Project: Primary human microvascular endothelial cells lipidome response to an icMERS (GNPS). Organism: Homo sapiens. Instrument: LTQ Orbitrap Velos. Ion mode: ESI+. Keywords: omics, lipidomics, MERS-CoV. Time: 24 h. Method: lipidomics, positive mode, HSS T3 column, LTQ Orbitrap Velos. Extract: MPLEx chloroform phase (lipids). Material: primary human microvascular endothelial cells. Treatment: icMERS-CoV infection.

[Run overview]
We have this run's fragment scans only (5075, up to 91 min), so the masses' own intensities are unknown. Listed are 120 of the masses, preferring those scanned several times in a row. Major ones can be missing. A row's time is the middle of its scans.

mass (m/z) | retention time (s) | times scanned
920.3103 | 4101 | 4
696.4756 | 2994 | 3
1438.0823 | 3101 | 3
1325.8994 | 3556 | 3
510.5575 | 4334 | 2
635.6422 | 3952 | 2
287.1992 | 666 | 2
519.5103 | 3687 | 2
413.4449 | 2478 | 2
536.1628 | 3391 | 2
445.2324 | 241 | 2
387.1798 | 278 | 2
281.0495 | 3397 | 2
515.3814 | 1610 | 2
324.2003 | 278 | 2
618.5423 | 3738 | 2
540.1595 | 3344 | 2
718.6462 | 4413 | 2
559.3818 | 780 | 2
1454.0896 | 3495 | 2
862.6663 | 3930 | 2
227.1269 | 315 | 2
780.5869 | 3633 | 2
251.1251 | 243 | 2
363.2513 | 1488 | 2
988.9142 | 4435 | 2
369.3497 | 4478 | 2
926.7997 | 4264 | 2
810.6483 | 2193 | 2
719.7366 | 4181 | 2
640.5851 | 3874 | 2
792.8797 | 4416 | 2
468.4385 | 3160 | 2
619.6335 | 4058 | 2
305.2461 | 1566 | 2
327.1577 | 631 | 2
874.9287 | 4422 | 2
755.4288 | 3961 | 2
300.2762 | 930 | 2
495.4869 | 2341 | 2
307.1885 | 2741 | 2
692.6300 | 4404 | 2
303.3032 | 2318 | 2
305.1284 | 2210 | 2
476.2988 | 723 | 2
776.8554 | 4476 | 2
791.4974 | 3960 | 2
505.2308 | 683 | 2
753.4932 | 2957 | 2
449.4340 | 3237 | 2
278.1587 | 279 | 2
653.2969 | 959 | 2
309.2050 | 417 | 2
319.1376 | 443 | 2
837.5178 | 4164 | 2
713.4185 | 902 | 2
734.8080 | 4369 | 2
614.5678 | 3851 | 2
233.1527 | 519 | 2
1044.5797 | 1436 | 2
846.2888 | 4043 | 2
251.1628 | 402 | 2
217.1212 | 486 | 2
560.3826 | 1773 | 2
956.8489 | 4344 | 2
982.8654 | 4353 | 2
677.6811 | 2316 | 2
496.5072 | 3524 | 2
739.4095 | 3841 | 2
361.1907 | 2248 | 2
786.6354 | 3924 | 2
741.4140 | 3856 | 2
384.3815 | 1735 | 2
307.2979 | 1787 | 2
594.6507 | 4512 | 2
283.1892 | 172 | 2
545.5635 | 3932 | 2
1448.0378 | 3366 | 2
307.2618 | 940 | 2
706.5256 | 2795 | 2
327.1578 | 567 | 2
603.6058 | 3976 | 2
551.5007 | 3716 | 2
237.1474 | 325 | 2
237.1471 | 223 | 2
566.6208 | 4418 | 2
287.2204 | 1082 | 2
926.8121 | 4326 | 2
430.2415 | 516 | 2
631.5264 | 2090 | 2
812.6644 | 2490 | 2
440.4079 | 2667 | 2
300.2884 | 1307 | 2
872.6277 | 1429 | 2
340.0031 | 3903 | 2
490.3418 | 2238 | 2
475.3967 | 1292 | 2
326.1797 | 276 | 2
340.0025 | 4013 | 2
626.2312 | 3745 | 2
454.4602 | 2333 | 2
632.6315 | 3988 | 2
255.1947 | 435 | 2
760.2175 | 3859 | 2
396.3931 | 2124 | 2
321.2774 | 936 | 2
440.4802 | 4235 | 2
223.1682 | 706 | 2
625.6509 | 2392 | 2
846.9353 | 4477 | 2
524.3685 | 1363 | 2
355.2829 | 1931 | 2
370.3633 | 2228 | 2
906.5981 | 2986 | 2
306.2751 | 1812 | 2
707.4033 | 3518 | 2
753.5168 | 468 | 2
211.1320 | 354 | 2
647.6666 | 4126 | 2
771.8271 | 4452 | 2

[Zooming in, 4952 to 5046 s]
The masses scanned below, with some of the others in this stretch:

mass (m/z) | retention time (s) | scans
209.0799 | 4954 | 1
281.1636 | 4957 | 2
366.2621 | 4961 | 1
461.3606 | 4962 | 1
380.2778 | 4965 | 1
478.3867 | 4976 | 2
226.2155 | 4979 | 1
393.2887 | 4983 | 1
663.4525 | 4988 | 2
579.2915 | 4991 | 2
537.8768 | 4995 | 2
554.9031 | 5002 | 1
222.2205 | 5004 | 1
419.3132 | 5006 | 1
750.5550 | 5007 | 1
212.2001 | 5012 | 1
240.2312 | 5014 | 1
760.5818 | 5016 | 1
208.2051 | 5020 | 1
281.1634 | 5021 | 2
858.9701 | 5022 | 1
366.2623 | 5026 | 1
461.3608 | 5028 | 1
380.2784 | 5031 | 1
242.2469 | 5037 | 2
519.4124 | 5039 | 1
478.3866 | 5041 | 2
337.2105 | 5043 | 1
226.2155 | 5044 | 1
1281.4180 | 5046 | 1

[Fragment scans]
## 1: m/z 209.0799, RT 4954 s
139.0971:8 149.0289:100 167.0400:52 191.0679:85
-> Ion C11H13O4+, likely [M+H]+ of C11H12O4; structure open. Much of the strong signal is not assigned to this ion.

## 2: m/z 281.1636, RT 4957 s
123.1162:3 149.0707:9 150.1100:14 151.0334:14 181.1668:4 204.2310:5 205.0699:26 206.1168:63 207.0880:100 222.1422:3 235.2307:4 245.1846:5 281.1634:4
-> Tentative composition C18H21N2O+. This scan alone may not settle the call. Much of the strong signal is not assigned to this ion.

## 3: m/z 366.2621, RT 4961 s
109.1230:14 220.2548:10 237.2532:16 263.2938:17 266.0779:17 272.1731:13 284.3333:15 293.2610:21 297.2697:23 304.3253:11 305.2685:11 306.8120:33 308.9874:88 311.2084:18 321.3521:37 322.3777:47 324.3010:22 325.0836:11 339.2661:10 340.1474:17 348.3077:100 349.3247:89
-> Tentative composition C21H36NO4+. Much of the strong signal is not assigned to this ion.

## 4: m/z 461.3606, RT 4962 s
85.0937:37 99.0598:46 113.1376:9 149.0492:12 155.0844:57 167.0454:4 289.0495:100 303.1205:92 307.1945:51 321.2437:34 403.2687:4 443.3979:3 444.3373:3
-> Tentative composition C29H49O4+. Another ion of the same compound would help confirm this. Much of the strong signal is not assigned to this ion.

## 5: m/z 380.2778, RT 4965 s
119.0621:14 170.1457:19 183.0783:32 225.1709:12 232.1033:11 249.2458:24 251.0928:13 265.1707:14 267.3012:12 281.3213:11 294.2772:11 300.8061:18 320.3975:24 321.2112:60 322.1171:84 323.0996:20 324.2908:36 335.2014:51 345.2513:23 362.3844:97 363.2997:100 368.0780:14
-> Tentative composition C22H38NO4+. Much of the strong signal is not assigned to this ion.

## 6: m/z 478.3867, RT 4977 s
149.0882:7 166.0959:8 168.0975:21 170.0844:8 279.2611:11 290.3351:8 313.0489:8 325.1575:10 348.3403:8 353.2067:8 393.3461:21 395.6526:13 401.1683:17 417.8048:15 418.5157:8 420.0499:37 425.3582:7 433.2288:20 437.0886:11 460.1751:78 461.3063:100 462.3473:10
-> Tentative composition C29H52NO4+. This scan alone may not settle the call.

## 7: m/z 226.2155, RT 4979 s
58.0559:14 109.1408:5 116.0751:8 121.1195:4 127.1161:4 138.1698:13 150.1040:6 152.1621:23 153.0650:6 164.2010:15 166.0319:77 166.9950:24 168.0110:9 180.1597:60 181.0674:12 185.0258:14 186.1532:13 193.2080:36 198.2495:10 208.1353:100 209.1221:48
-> Tentative composition C14H28NO+. Another ion of the same compound would help confirm this. Much of the strong signal is not assigned to this ion.

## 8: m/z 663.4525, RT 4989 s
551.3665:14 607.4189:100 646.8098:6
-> The ion is C42H64O4P+. This scan alone may not settle the call. Much of the strong signal is not assigned to this ion.

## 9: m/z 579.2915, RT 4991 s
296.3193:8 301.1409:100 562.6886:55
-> Tentative composition C32H44NaO8+. This scan alone may not settle the call. Estimated probability 0.74.
Assigned peaks: 301.1409 C16H22NaO4+

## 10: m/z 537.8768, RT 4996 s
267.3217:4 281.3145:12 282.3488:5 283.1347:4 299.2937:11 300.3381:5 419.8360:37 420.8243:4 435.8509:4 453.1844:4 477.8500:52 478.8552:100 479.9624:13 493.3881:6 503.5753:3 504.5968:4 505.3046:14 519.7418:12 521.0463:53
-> Likely inorganic or metal-containing ion. This scan alone may not settle the call. Estimated probability 0.78.

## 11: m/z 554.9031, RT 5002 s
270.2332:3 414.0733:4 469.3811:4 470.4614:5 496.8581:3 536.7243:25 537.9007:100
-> Likely inorganic or metal-containing ion. This scan alone may not settle the call. Estimated probability 0.54.

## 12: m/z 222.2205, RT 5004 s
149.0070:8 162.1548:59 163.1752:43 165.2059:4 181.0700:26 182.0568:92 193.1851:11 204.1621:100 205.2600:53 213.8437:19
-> Tentative composition C15H28N+. Much of the strong signal is not assigned to this ion.

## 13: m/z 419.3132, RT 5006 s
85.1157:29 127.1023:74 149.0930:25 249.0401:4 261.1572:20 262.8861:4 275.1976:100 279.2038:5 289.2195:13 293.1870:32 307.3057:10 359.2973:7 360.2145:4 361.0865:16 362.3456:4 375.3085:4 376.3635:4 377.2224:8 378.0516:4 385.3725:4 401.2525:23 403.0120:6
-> Tentative composition C26H43O4+. This scan alone may not settle the call. Much of the strong signal is not assigned to this ion.

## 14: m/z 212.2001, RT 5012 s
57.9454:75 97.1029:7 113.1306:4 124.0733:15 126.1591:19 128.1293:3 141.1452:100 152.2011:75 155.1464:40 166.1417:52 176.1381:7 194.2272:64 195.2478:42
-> Tentative composition C13H26NO+. Much of the strong signal is not assigned to this ion.

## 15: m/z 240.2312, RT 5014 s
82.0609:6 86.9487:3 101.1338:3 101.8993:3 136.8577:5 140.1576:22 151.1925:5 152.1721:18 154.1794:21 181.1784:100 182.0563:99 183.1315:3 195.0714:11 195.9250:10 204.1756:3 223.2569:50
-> Tentative composition C15H30NO+. This scan alone may not settle the call. Much of the strong signal is not assigned to this ion.

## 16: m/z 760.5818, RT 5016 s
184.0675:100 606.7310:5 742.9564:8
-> The ion is C42H83NO8P+. Much of the strong signal is not assigned to this ion.

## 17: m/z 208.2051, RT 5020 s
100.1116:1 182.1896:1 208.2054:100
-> The ion is C14H26N+. Estimated probability 0.98.
Assigned peaks: 208.2054 C14H26N+ (precursor); 182.1896 C12H24N+ (C2H2 lost); 100.1116 C6H14N+ (C8H12 lost)

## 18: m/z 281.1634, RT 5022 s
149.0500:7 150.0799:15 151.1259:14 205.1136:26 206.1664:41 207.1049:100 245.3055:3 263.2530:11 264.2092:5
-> Tentative composition C18H21N2O+. This scan alone may not settle the call.

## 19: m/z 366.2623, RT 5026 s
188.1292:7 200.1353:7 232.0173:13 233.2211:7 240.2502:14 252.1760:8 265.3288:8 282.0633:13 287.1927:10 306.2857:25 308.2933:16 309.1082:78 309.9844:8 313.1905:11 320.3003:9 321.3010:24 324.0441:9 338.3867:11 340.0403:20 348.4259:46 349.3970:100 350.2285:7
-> Tentative composition C21H36NO4+. Much of the strong signal is not assigned to this ion.

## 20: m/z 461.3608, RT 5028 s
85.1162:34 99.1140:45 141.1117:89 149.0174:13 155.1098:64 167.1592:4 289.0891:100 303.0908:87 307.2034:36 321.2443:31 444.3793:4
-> Tentative composition C29H49O4+. Another ion of the same compound would help confirm this. Much of the strong signal is not assigned to this ion.

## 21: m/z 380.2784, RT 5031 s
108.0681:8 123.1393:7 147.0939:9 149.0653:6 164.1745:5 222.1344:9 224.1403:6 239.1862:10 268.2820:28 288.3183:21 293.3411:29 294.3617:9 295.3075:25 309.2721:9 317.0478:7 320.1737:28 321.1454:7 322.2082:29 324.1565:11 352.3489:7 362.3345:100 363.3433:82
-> Tentative composition C22H38NO4+. This scan alone may not settle the call. Much of the strong signal is not assigned to this ion.

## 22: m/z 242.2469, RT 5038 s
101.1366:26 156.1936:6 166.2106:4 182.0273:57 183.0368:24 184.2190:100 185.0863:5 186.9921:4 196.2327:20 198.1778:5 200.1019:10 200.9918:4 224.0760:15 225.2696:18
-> Tentative composition C15H32NO+. Much of the strong signal is not assigned to this ion.

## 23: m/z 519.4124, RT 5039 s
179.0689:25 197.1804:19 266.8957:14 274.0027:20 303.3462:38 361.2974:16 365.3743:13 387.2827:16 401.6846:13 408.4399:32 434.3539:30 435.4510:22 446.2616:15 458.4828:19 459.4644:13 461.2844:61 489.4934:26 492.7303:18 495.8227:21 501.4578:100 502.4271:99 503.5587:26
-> Tentative composition C31H55N2O4+. Another ion of the same compound would help confirm this. Much of the strong signal is not assigned to this ion.

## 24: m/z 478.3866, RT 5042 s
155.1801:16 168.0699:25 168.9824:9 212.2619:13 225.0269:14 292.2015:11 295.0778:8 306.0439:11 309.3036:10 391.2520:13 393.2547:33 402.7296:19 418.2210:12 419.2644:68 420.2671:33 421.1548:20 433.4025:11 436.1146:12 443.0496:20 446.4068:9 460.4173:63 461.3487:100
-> Tentative composition C29H52NO4+.

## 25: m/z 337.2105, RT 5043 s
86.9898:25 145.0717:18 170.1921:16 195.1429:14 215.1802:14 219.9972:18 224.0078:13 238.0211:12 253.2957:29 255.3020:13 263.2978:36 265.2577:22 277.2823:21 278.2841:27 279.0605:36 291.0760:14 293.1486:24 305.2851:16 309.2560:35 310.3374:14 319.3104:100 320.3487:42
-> Tentative composition C18H29N2O4+. Much of the strong signal is not assigned to this ion.

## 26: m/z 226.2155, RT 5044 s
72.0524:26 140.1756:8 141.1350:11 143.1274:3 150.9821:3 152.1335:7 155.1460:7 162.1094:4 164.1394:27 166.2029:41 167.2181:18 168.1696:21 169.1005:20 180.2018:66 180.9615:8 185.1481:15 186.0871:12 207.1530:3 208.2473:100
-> Tentative composition C14H28NO+. Another ion of the same compound would help confirm this. Much of the strong signal is not assigned to this ion.

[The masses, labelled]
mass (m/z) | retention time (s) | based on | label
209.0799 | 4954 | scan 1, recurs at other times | probably C11H12O4 [M+H]+ (the spectrum may be mixed) (perhaps background, or a peak's tail)
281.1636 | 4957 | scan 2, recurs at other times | tentatively C18H21N2O+ (the spectrum may be mixed) (perhaps background, or a peak's tail)
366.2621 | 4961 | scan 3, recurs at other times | tentatively C21H36NO4+ (the spectrum may be mixed) (perhaps background, or a peak's tail)
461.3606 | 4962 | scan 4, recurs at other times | tentatively C29H49O4+ (the spectrum may be mixed) (perhaps background, or a peak's tail)
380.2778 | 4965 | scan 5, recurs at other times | tentatively C22H38NO4+ (the spectrum may be mixed) (perhaps background, or a peak's tail)
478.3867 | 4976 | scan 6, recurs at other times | tentatively C29H52NO4+ (perhaps background, or a peak's tail)
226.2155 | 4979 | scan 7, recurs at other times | tentatively C14H28NO+ (the spectrum may be mixed) (perhaps background, or a peak's tail)
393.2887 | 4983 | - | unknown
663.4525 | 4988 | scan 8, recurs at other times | probably C42H64O4P+ (the spectrum may be mixed) (perhaps background, or a peak's tail)
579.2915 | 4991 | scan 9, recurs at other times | tentatively C32H44NaO8+ (perhaps background, or a peak's tail)
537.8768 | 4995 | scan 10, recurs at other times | probably an inorganic or metal-containing ion (perhaps background, or a peak's tail)
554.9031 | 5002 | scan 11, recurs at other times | probably an inorganic or metal-containing ion (perhaps background, or a peak's tail)
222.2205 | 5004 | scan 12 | tentatively C15H28N+ (the spectrum may be mixed)
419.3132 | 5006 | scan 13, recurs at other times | tentatively C26H43O4+ (the spectrum may be mixed) (perhaps background, or a peak's tail)
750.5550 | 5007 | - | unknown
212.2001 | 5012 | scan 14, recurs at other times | tentatively C13H26NO+ (the spectrum may be mixed) (perhaps background, or a peak's tail)
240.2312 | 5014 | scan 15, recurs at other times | tentatively C15H30NO+ (the spectrum may be mixed) (perhaps background, or a peak's tail)
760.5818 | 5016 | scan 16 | probably C42H83NO8P+ (the spectrum may be mixed)
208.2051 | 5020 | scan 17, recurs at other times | C14H26N+ (perhaps background, or a peak's tail)
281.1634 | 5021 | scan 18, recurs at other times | tentatively C18H21N2O+ (perhaps background, or a peak's tail)
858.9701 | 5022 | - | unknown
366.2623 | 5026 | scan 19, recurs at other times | tentatively C21H36NO4+ (the spectrum may be mixed) (perhaps background, or a peak's tail)
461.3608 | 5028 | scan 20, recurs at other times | tentatively C29H49O4+ (the spectrum may be mixed) (perhaps background, or a peak's tail)
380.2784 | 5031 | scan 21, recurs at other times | tentatively C22H38NO4+ (the spectrum may be mixed) (perhaps background, or a peak's tail)
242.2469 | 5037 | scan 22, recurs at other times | tentatively C15H32NO+ (the spectrum may be mixed) (perhaps background, or a peak's tail)
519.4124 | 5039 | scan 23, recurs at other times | tentatively C31H55N2O4+ (the spectrum may be mixed) (perhaps background, or a peak's tail)
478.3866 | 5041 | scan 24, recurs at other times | tentatively C29H52NO4+ (perhaps background, or a peak's tail)
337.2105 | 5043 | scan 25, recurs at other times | tentatively C18H29N2O4+ (the spectrum may be mixed) (perhaps background, or a peak's tail)
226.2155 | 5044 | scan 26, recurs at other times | tentatively C14H28NO+ (the spectrum may be mixed) (perhaps background, or a peak's tail)
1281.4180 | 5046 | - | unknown